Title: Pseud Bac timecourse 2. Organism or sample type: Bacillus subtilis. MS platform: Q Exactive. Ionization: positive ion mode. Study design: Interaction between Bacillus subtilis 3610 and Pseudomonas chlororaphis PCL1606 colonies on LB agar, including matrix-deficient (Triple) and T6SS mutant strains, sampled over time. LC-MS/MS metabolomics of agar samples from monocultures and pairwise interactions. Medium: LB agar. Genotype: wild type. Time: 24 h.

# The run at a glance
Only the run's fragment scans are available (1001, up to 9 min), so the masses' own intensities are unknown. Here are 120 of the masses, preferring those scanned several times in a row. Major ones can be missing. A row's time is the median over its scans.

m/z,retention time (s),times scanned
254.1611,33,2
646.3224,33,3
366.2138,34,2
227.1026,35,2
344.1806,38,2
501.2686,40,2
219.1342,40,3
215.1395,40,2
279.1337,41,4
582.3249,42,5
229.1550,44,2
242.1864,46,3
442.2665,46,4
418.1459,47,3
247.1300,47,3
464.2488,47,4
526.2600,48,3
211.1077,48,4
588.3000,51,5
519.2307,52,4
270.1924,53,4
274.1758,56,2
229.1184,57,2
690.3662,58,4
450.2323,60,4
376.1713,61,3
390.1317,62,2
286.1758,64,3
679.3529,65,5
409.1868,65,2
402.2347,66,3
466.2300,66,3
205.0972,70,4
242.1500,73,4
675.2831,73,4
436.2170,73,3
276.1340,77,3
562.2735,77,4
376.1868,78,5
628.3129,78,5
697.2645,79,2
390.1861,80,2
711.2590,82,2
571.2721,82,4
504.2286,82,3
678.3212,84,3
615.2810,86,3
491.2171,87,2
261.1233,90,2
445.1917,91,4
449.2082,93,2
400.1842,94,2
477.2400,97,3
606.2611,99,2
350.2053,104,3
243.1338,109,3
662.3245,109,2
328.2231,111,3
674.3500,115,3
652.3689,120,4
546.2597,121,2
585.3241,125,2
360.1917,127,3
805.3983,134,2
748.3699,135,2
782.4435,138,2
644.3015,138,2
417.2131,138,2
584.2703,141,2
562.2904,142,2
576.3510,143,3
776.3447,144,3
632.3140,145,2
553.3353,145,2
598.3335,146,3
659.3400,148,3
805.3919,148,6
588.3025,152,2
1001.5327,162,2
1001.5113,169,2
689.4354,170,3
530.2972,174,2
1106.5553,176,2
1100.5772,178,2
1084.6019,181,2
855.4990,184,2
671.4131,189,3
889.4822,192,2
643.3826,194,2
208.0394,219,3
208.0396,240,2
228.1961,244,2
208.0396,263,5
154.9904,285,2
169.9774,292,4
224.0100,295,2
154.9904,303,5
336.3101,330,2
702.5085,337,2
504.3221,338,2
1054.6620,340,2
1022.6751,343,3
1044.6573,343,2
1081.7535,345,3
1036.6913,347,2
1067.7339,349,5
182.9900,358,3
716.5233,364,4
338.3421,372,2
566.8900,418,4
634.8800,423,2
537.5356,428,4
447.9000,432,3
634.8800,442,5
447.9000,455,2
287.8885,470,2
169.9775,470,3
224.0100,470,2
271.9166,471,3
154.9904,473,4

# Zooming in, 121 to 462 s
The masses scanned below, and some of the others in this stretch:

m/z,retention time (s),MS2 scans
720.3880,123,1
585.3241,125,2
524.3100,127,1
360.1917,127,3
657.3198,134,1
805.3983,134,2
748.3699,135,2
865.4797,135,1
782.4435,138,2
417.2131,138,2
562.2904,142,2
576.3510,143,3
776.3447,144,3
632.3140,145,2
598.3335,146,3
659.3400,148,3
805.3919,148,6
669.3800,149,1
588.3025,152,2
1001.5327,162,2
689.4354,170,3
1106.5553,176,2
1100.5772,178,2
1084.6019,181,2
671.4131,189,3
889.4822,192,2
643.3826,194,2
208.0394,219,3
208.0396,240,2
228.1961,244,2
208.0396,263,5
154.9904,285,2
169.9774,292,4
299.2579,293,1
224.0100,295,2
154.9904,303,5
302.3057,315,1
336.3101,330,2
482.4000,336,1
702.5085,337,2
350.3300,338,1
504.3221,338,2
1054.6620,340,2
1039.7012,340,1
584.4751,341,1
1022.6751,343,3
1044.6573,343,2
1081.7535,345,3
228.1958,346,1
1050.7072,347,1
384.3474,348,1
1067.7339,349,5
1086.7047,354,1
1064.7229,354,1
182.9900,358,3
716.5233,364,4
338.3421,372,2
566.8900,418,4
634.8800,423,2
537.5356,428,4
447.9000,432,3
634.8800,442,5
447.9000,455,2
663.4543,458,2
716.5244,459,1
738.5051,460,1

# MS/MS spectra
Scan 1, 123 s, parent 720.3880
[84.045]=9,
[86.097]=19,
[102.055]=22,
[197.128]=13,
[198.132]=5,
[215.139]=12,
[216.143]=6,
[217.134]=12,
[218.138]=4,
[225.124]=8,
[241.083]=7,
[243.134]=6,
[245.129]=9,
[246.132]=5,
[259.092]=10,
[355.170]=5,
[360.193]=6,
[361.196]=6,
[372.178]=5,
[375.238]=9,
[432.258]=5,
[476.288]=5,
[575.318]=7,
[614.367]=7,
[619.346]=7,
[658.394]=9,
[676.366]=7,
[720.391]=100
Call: C32H55N7NaO10+; most likely C32H55N7O10 as [M+Na]+. No structure assigned. A better scan would help confirm this.
Peak assignments: 720.391 = precursor; 217.134 = C13H17N2O+; 215.139 = C10H19N2O3+; 197.128 = C10H17N2O2+; 102.055 = C4H8NO2+; 86.097 = C5H12N+; 84.045 = C4H6NO+

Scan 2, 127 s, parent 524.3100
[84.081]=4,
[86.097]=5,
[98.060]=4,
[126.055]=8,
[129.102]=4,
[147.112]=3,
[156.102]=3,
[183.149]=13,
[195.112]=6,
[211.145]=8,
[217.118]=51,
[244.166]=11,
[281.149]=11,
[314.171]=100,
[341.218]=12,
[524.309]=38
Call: C25H42N5O7+; most likely C25H41N5O7 as [M+H]+. No structure assigned.
Peak assignments: 524.309 = precursor; 341.218 = C16H29N4O4+; 314.171 = C14H24N3O5+; 244.166 = C11H22N3O3+; 217.118 = C9H17N2O4+; 211.145 = C11H19N2O2+; 195.112 = C10H15N2O2+; 183.149 = C10H19N2O+; 126.055 = C6H8NO2+; 86.097 = C5H12N+

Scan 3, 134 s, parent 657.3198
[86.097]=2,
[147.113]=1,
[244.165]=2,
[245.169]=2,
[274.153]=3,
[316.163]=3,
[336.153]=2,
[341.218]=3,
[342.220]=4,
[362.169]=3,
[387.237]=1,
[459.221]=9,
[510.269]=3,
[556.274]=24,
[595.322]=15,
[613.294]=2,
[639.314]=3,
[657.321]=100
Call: C30H46N6NaO9+; most likely C30H46N6O9 as [M+Na]+. No structure assigned. A better scan would help confirm this.
Structure candidates for C30H46N6O9 [M+Na]+, most likely first: CC(C)CC(NC(=O)C1CCCN1C(=O)C1CCC(=O)N1)C(=O)N1CCCC1C(=O)N1CCCC1C(=O)NC(C(=O)O)C(C)O (in silico) 10%; CCC(C)C(NC(=O)C1CCCN1C(=O)C1CCC(=O)N1)C(=O)N1CCCC1C(=O)N1CCCC1C(=O)NC(C(=O)O)C(C)O (in silico) 6%; none of these 84%
Peak assignments: 657.321 = precursor; 639.314 = C30H44N6NaO8+; 613.294 = C28H42N6NaO8+; 595.322 = C29H44N6NaO6+; 316.163 = C15H23N3NaO3+; 274.153 = C13H21N3NaO2+; 245.169 = C7H22N6NaO2+; 86.097 = C5H12N+

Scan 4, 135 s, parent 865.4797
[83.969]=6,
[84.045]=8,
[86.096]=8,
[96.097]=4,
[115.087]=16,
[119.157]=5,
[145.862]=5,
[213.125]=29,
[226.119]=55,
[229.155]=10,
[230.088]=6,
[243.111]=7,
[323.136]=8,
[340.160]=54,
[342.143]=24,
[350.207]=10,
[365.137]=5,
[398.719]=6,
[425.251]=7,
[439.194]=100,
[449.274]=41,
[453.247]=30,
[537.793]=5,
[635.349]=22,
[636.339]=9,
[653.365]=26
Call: C44H65N8O10+; most likely C22H32N4O5 as [2M+H]+. No structure assigned. This ion alone may not settle the call.
Peak assignments: 636.339 = C34H46N5O7+; 635.349 = C29H47N8O8+; 350.207 = C18H28N3O4+; 243.111 = C10H11N8+; 229.155 = C11H21N2O3+; 226.119 = C10H16N3O3+; 115.087 = C5H11N2O+; 86.096 = C5H12N+; 84.045 = C4H6NO+

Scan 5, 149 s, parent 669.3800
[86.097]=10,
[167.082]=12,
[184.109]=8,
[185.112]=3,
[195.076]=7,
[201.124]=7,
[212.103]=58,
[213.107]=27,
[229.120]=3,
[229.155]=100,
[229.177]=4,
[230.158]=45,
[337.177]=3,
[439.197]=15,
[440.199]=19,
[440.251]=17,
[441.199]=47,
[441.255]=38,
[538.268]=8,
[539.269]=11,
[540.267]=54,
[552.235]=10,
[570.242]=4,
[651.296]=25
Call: Fragments with one fitting formula: 167.082 C8H11N2O2+, 86.097 C5H12N+. Formula: undetermined. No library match.

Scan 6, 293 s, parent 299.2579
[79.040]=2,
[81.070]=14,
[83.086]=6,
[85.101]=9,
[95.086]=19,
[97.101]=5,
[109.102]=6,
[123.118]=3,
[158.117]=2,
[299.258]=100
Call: A weak lead: MG 15:0, C18H36O4, [M+H-H2O]+.
Peak assignments: 299.258 = precursor; 123.118 = C9H15+; 109.102 = C8H13+; 97.101 = C7H13+; 95.086 = C7H11+; 85.101 = C6H13+; 83.086 = C6H11+; 81.070 = C6H9+; 79.040 = C2H7O3+

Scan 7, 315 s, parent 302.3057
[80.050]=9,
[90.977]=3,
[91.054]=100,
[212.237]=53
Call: Fragments with one fitting formula: 91.054 C7H7+, 80.050 C5H6N+. Formula candidates: C18H40NO2+, score 0.74. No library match.

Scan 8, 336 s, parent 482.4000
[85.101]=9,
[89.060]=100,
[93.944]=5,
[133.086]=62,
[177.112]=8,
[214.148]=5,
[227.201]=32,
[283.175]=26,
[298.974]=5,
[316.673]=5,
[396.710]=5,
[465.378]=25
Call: Fragments with one fitting formula: 89.060 C4H9O2+, 85.101 C6H13+. Formula: undetermined. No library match.

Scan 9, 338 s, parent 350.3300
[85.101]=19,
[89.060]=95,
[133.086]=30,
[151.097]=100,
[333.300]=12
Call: Fragments with one fitting formula: 133.086 C6H13O3+, 89.060 C4H9O2+, 85.101 C6H13+. Formula: undetermined. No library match.

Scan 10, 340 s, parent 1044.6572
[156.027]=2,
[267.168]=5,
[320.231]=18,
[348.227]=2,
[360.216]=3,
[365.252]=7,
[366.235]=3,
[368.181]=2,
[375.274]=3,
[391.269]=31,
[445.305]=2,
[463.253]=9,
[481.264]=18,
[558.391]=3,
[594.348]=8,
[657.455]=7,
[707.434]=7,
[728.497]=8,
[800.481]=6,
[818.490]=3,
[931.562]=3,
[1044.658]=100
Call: Neutral formula C52H91N7O13 ([M+Na]+); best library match Surfactin B, SMILES CC(C)CCCCCCCCC1CC(=O)NC(CCC(=O)O)C(=O)NC(CC(C)C)C(=O)NC(CC(C)C)C(=O)NC(C(C)C)C(=O)NC(CC(=O)O)C(=O)NC(CC(C)C)C(=O)NC(CC(C)C)C(=O)O1. Branching and double-bond position are not determined by this spectrum.
Peak assignments: 1044.658 = precursor; 320.231 = C16H31N3NaO2+; 267.168 = C12H24N2NaO3+

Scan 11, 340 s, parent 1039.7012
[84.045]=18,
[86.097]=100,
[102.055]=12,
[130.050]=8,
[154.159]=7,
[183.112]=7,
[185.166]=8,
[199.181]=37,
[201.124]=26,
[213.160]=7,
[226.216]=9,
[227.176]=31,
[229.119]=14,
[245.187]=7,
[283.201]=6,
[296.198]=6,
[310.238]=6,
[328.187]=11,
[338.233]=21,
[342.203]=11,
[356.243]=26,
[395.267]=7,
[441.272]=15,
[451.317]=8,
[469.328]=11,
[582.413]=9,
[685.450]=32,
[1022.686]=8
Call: Elutes with scan 10, and the two masses fit one molecule, C52H91N7O13, as [M+Na]+ there and [M+NH4]+ here. Surfactin B, CC(C)CCCCCCCCC1CC(=O)NC(CCC(=O)O)C(=O)NC(CC(C)C)C(=O)NC(CC(C)C)C(=O)NC(C(C)C)C(=O)NC(CC(=O)O)C(=O)NC(CC(C)C)C(=O)NC(CC(C)C)C(=O)O1 or a close isomer (C52H91N7O13, [M+NH4]+).
Structure candidates for C52H91N7O13 [M+NH4]+, most likely first: Surfactin B, CC(C)CCCCCCCCC1CC(=O)NC(CCC(=O)O)C(=O)NC(CC(C)C)C(=O)NC(CC(C)C)C(=O)NC(C(C)C)C(=O)NC(CC(=O)O)C(=O)NC(CC(C)C)C(=O)NC(CC(C)C)C(=O)O1 17%; Surfactin, CCCCCCCCCCCC1CC(=O)NC(CCC(=O)O)C(=O)NC(CC(C)C)C(=O)NC(CC(C)C)C(=O)NC(C(C)C)C(=O)NC(CC(=O)O)C(=O)NC(CC(C)C)C(=O)NC(CC(C)C)C(=O)O1 9%; CCC(C)C1NC(=O)C(CC(C)C)NC(=O)C(CC(=O)O)NC(=O)C(C(C)C)NC(=O)C(CC(C)C)NC(=O)C(CC(C)C)NC(=O)C(CCC(=O)O)NC(=O)CC(CCCCCCCCC(C)C)OC1=O 6%; CCC(C)CCCCCCCC1CC(=O)NC(CCC(=O)O)C(=O)NC(CC(C)C)C(=O)NC(CC(C)C)C(=O)NC(C(C)C)C(=O)NC(CC(=O)O)C(=O)NC(CC(C)C)C(=O)NC(CC(C)C)C(=O)O1 4%; none of these 64%
Peak assignments: 310.238 = C18H32NO3+; 296.198 = C15H26N3O3+; 283.201 = C15H27N2O3+; 245.187 = C12H25N2O3+; 229.119 = C10H17N2O4+; 227.176 = C12H23N2O2+; 226.216 = C14H28NO+; 213.160 = C11H21N2O2+; 201.124 = C9H17N2O3+; 199.181 = C11H23N2O+; 185.166 = C10H21N2O+; 183.112 = C9H15N2O2+; 154.159 = C10H20N+; 130.050 = C5H8NO3+; 102.055 = C4H8NO2+; 86.097 = C5H12N+; 84.045 = C4H6NO+

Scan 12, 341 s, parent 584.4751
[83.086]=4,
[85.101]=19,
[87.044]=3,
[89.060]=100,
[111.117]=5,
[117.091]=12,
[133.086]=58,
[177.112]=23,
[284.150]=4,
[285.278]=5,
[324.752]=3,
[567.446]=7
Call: [M+NH4]+ of C30H62O9; a weak lead is CCCCCCCCCCCCCCOCCOCCOCCOCCOCCOCCOCCOCCO or something close to it.
Peak assignments: 567.446 = C30H63O9+; 285.278 = C18H37O2+; 177.112 = C8H17O4+; 133.086 = C6H13O3+; 117.091 = C6H13O2+; 111.117 = C8H15+; 89.060 = C4H9O2+; 85.101 = C6H13+

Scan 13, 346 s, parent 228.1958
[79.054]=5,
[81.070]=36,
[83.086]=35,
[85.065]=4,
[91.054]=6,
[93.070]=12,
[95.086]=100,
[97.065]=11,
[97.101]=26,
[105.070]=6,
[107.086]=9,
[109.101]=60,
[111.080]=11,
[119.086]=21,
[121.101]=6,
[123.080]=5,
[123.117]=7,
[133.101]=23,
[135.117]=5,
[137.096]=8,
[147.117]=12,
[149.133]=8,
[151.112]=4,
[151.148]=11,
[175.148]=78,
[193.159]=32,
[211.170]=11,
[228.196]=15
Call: The ion is C13H26NO2+.
Peak assignments: 228.196 = precursor; 211.170 = C13H23O2+; 193.159 = C13H21O+; 175.148 = C13H19+; 151.148 = C11H19+; 151.112 = C10H15O+; 149.133 = C11H17+; 147.117 = C11H15+; 135.117 = C10H15+; 133.101 = C10H13+; 123.117 = C9H15+; 123.080 = C8H11O+; 121.101 = C9H13+; 119.086 = C9H11+; 111.080 = C7H11O+; 109.101 = C8H13+; 107.086 = C8H11+; 105.070 = C8H9+; 97.101 = C7H13+; 97.065 = C6H9O+; 95.086 = C7H11+; 93.070 = C7H9+; 91.054 = C7H7+; 85.065 = C5H9O+; 83.086 = C6H11+; 81.070 = C6H9+; 79.054 = C6H7+

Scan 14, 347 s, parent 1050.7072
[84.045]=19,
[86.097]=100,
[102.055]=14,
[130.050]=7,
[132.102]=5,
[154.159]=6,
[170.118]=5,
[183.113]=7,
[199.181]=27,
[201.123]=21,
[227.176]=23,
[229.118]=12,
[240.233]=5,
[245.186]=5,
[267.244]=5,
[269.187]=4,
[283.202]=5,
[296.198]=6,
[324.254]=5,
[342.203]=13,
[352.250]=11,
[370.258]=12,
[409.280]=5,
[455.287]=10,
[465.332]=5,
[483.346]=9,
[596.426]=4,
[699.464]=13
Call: C54H96N7O13+; most likely C54H95N7O13 as [M+H]+. No structure assigned.
Structure candidates for C54H95N7O13 [M+H]+, most likely first: CC(C)CCCCCCCCCC1CC(=O)NC(CCC(=O)O)C(=O)NC(CC(C)C)C(=O)NC(CC(C)C)C(=O)NC(CC(C)C)C(=O)NC(CC(=O)O)C(=O)NC(CC(C)C)C(=O)NC(CC(C)C)C(=O)O1 (in silico) 19%; [Ile4,7]Surfactin, CCCCCCCCCCCCC1CC(=O)NC(CCC(=O)O)C(=O)NC(CC(C)C)C(=O)NC(CC(C)C)C(=O)NC(C(C)CC)C(=O)NC(CC(=O)O)C(=O)NC(CC(C)C)C(=O)NC(C(C)CC)C(=O)O1 3%; none of these 78%
Peak assignments: 370.258 = C20H36NO5+; 324.254 = C19H34NO3+; 296.198 = C15H26N3O3+; 283.202 = C15H27N2O3+; 269.187 = C14H25N2O3+; 267.244 = C16H31N2O+; 245.186 = C12H25N2O3+; 240.233 = C15H30NO+; 229.118 = C10H17N2O4+; 227.176 = C12H23N2O2+; 201.123 = C9H17N2O3+; 199.181 = C11H23N2O+; 183.113 = C9H15N2O2+; 170.118 = C9H16NO2+; 154.159 = C10H20N+; 132.102 = C6H14NO2+; 130.050 = C5H8NO3+; 102.055 = C4H8NO2+; 86.097 = C5H12N+; 84.045 = C4H6NO+

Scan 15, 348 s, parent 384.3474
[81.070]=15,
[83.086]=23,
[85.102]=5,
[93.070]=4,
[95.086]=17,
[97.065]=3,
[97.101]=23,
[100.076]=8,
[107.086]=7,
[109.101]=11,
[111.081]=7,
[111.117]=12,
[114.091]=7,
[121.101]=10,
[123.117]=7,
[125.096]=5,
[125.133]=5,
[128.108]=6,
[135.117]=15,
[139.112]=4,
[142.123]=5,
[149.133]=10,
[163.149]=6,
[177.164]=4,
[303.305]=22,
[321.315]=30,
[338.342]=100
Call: C23H46NO3+; most likely C23H45NO3 as [M+H]+. No structure assigned.
Structure candidates for C23H45NO3 [M+H]+, most likely first: 23-amino-23-oxotricosanoic acid, NC(=O)CCCCCCCCCCCCCCCCCCCCCC(=O)O 14%; none of these 86%
Peak assignments: 338.342 = C22H44NO+; 321.315 = C22H41O+; 303.305 = C22H39+; 177.164 = C13H21+; 163.149 = C12H19+; 149.133 = C11H17+; 142.123 = C8H16NO+; 139.112 = C9H15O+; 135.117 = C10H15+; 128.108 = C7H14NO+; 125.133 = C9H17+; 125.096 = C8H13O+; 123.117 = C9H15+; 121.101 = C9H13+; 114.091 = C6H12NO+; 111.117 = C8H15+; 111.081 = C7H11O+; 109.101 = C8H13+; 107.086 = C8H11+; 100.076 = C5H10NO+; 97.101 = C7H13+; 95.086 = C7H11+; 93.070 = C7H9+; 85.102 = C6H13+; 83.086 = C6H11+; 81.070 = C6H9+

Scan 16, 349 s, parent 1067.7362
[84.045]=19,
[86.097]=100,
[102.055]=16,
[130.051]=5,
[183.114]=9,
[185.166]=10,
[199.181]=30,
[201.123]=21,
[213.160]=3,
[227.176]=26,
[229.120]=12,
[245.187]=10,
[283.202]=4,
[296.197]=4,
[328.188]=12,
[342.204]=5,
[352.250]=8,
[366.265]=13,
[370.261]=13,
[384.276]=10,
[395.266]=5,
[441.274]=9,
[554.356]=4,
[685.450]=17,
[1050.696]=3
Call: Comes out with scan 14, and together they fit one molecule, C54H95N7O13, as [M+H]+ there and [M+NH4]+ here. Surfactin D, CC(C)CCCCCCCCCCC1CC(=O)NC(CCC(=O)O)C(=O)NC(CC(C)C)C(=O)NC(CC(C)C)C(=O)NC(C(C)C)C(=O)NC(CC(=O)O)C(=O)NC(CC(C)C)C(=O)NC(CC(C)C)C(=O)O1 or a close isomer (C54H95N7O13, [M+NH4]+).
Structure candidates for C54H95N7O13 [M+NH4]+, most likely first: Surfactin D, CC(C)CCCCCCCCCCC1CC(=O)NC(CCC(=O)O)C(=O)NC(CC(C)C)C(=O)NC(CC(C)C)C(=O)NC(C(C)C)C(=O)NC(CC(=O)O)C(=O)NC(CC(C)C)C(=O)NC(CC(C)C)C(=O)O1 14%; CCCCCCCCCCCCCC1CC(=O)NC(CCC(=O)O)C(=O)NC(CC(C)C)C(=O)NC(CC(C)C)C(=O)NC(C(C)C)C(=O)NC(CC(=O)O)C(=O)NC(CC(C)C)C(=O)NC(CC(C)C)C(=O)O1 (in silico) 4%; none of these 82%
Peak assignments: 352.250 = C21H30N5+; 342.204 = C17H24N7O+; 245.187 = C12H25N2O3+; 229.120 = C11H13N6+; 227.176 = C12H23N2O2+; 201.123 = C9H17N2O3+; 199.181 = C11H23N2O+; 185.166 = C10H21N2O+; 183.114 = C9H15N2O2+; 130.051 = C5H8NO3+; 102.055 = C4H8NO2+; 86.097 = C5H12N+; 84.045 = C4H6NO+

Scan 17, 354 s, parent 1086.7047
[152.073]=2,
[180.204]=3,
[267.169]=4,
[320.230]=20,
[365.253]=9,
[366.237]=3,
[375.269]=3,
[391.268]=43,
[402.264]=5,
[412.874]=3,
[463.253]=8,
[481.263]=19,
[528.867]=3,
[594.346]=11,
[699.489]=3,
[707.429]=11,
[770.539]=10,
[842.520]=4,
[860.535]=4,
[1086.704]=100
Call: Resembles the [M+Na]+ spectrum of Surfactin B (CC(C)CCCCCCCCC1CC(=O)NC(CCC(=O)O)C(=O)NC(CC(C)C)C(=O)NC(CC(C)C)C(=O)NC(C(C)C)C(=O)NC(CC(=O)O)C(=O)NC(CC(C)C)C(=O)NC(CC(C)C)C(=O)O1, m/z 1044.6567); the precursor differs by +C3H6. That gives C55H97N7O13 ([M+Na]+). Probably C3H6 more (longer chain); the site is not known. The formula is firmer than the structure.
Peak assignments: 1086.704 = precursor; 267.169 = C12H24N2NaO3+

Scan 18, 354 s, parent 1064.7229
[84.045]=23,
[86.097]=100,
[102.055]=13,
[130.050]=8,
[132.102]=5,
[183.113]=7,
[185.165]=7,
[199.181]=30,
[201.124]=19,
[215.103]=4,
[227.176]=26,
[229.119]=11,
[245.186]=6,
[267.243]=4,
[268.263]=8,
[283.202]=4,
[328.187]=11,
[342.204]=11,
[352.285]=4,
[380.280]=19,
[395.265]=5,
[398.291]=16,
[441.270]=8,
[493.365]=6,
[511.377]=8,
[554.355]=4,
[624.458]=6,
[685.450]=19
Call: Appears at about the same time as scan 17, and the two masses fit one molecule, C55H97N7O13, as [M+Na]+ there and [M+H]+ here. That would make the ion C55H98N7O13+.
Peak assignments: 352.285 = C21H38NO3+; 283.202 = C15H27N2O3+; 267.243 = C16H31N2O+; 245.186 = C12H25N2O3+; 229.119 = C10H17N2O4+; 227.176 = C12H23N2O2+; 201.124 = C9H17N2O3+; 199.181 = C11H23N2O+; 185.165 = C10H21N2O+; 183.113 = C9H15N2O2+; 132.102 = C6H14NO2+; 130.050 = C5H8NO3+; 102.055 = C4H8NO2+; 86.097 = C5H12N+; 84.045 = C4H6NO+

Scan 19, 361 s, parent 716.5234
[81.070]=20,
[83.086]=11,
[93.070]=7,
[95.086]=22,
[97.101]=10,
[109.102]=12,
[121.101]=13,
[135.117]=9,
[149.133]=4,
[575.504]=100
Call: Fragments are those of a phosphatidylethanolamine. Mass fits PE 34:2, C39H74NO8P, as [M+H]+. Sum composition; the individual chains are not resolved.
Peak assignments: 575.504 = C37H67O4+; 135.117 = C10H15+; 121.101 = C9H13+; 109.102 = C8H13+; 97.101 = C7H13+; 95.086 = C7H11+; 93.070 = C7H9+; 83.086 = C6H11+; 81.070 = C6H9+

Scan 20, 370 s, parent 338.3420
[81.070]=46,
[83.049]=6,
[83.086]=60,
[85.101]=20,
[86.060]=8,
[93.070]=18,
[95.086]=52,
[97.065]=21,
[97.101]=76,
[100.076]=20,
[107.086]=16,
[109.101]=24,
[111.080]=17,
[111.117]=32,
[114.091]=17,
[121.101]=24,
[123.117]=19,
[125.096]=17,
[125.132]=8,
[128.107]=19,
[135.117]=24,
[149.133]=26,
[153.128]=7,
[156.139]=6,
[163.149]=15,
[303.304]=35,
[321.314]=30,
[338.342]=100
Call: The ion is C22H44NO+. May be an in-source fragment.
Peak assignments: 338.342 = precursor; 303.304 = C22H39+; 163.149 = C12H19+; 156.139 = C9H18NO+; 153.128 = C10H17O+; 149.133 = C11H17+; 135.117 = C10H15+; 128.107 = C7H14NO+; 125.132 = C9H17+; 125.096 = C8H13O+; 123.117 = C9H15+; 121.101 = C9H13+; 114.091 = C6H12NO+; 111.117 = C8H15+; 111.080 = C7H11O+; 109.101 = C8H13+; 107.086 = C8H11+; 100.076 = C5H10NO+; 97.101 = C7H13+; 97.065 = C6H9O+; 95.086 = C7H11+; 93.070 = C7H9+; 86.060 = C4H8NO+; 85.101 = C6H13+; 83.086 = C6H11+; 83.049 = C5H7O+; 81.070 = C6H9+

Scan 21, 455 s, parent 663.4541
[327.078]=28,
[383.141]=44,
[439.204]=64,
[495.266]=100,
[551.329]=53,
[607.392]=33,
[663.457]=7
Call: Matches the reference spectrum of Tris(2,4-di-tert-butylphenyl)phosphate. Formula C42H63O4P, ion [M+H]+, structure CC(C)(C)c1ccc(OP(=O)(Oc2ccc(C(C)(C)C)cc2C(C)(C)C)Oc2ccc(C(C)(C)C)cc2C(C)(C)C)c(C(C)(C)C)c1.
Peak assignments: 663.457 = precursor; 607.392 = C38H56O4P+; 551.329 = C34H48O4P+; 495.266 = C30H40O4P+; 439.204 = C26H32O4P+; 383.141 = C22H24O4P+

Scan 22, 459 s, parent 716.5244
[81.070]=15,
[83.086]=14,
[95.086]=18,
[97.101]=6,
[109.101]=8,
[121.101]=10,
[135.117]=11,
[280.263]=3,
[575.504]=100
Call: Level 3: PE 34:2 | C39H74NO8P | [M+H]+.
Peak assignments: 575.504 = C37H67O4+; 135.117 = C10H15+; 121.101 = C9H13+; 109.101 = C8H13+; 97.101 = C7H13+; 95.086 = C7H11+; 83.086 = C6H11+; 81.070 = C6H9+

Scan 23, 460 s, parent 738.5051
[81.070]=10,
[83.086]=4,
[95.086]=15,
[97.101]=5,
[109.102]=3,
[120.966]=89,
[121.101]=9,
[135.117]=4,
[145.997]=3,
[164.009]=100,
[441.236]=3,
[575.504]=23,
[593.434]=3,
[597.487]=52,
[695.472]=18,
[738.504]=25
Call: Appears at about the same time as scan 22, and the two masses fit one molecule, C39H74NO8P, as [M+H]+ there and [M+Na]+ here. That would make the ion C39H74NNaO8P+.
Peak assignments: 738.504 = precursor; 164.009 = C2H8NNaO4P+; 135.117 = C10H15+; 121.101 = C9H13+; 97.101 = C7H13+; 95.086 = C7H11+; 81.070 = C6H9+

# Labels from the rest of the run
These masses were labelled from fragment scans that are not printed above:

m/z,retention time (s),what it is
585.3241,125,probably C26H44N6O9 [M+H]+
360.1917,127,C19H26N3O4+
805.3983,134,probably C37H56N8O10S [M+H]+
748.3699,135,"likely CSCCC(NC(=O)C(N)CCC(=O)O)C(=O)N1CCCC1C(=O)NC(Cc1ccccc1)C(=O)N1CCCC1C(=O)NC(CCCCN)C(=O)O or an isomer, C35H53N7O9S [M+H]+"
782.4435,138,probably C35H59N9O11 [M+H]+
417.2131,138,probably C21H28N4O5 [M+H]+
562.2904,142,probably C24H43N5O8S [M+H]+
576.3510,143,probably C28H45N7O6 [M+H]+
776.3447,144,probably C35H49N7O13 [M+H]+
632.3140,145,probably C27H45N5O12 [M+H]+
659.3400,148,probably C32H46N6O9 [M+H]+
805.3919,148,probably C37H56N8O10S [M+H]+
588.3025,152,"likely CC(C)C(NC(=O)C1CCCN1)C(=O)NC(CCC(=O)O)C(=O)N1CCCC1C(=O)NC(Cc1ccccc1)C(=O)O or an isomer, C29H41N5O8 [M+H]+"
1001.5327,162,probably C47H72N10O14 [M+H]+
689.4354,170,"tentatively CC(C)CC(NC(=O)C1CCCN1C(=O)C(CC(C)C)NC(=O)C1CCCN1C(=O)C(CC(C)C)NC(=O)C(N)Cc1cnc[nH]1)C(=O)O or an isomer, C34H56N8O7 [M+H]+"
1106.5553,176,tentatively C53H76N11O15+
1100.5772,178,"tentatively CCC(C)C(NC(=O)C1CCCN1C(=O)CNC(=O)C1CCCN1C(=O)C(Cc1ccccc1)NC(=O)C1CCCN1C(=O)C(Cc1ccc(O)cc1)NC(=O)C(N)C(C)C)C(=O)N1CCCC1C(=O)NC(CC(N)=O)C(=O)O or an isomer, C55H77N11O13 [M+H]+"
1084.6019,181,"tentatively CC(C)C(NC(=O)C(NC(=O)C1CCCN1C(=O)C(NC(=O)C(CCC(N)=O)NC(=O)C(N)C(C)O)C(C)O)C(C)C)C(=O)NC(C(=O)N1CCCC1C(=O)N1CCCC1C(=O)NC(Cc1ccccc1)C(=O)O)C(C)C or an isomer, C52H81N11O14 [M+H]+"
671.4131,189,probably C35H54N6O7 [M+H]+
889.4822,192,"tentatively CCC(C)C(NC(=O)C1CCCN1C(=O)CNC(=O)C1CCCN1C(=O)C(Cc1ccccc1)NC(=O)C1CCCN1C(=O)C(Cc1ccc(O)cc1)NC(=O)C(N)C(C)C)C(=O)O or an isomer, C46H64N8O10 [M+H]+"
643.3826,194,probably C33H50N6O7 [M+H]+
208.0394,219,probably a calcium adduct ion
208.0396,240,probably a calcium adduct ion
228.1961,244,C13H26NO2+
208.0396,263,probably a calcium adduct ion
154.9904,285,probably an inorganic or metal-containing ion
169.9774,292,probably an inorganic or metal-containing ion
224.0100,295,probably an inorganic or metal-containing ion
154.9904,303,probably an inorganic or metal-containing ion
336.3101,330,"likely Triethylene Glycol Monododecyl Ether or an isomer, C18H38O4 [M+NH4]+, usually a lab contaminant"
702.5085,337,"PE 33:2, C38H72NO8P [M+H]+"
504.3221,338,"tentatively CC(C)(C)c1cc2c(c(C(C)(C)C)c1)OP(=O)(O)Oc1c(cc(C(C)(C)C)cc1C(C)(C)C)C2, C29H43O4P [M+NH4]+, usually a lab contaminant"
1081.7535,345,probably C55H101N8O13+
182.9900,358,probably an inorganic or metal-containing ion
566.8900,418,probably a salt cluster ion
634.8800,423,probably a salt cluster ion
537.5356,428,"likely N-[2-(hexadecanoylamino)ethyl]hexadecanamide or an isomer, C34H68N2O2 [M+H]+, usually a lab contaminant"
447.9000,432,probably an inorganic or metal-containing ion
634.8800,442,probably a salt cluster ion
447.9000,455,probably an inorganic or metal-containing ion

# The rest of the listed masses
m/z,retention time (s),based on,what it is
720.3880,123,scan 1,probably C32H55N7O10 [M+Na]+
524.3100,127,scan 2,probably C25H41N5O7 [M+H]+
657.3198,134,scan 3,probably C30H46N6O9 [M+Na]+
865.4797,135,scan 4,probably C22H32N4O5 [2M+H]+
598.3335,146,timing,probably [M+Na]+ of the molecule that gives 576.3510 (C28H45N7O6)
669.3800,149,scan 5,unassigned
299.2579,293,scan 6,"tentatively MG 15:0, C18H36O4 [M+H-H2O]+"
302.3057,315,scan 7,unassigned
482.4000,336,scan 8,unassigned
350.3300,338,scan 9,unassigned
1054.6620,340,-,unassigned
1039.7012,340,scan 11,"Surfactin B or an isomer, C52H91N7O13 [M+NH4]+"
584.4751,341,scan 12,"tentatively CCCCCCCCCCCCCCOCCOCCOCCOCCOCCOCCOCCOCCO or an isomer, C30H62O9 [M+NH4]+, usually a lab contaminant"
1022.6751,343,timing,probably [M+H]+ of the molecule that gives 1039.7012 (Surfactin B or an isomer)
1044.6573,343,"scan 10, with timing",probably [M+Na]+ of the molecule that gives 1039.7012 (Surfactin B or an isomer)
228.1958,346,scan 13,C13H26NO2+
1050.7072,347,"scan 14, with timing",probably [M+H]+ of the molecule that gives 1067.7339 (Surfactin D or an isomer)
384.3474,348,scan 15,probably C23H45NO3 [M+H]+
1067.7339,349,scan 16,"Surfactin D or an isomer, C54H95N7O13 [M+NH4]+"
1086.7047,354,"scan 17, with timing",probably [M+Na]+ of the molecule that gives 1064.7229 (C55H97N7O13)
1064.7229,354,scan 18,probably C55H97N7O13 [M+H]+
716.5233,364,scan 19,"PE 34:2, C39H74NO8P [M+H]+"
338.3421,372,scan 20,C22H44NO+
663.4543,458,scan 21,"putatively Tris(2,4-di-tert-butylphenyl)phosphate, C42H63O4P [M+H]+, usually a lab contaminant"
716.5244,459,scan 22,"PE 34:2, C39H74NO8P [M+H]+"
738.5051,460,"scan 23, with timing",probably [M+Na]+ of the molecule that gives 716.5244 (PE 34:2)

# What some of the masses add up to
- At 143 s, 2 masses probably come from one molecule, C28H45N7O6: 576.3510 [M+H]+ and 598.3335 [M+Na]+.
- At 340 s, 3 masses probably come from one molecule, Surfactin B or an isomer (C52H91N7O13): 1039.7012 [M+NH4]+, 1022.6751 [M+H]+ and 1044.6573 [M+Na]+.
- At 349 s, 2 masses probably come from one molecule, Surfactin D or an isomer (C54H95N7O13): 1067.7339 [M+NH4]+ and 1050.7072 [M+H]+.
- At 354 s, 2 masses probably come from one molecule, C55H97N7O13: 1064.7229 [M+H]+ and 1086.7047 [M+Na]+.
- At 459 s, 2 masses probably come from one molecule, PE 34:2 (C39H74NO8P): 716.5244 [M+H]+ and 738.5051 [M+Na]+.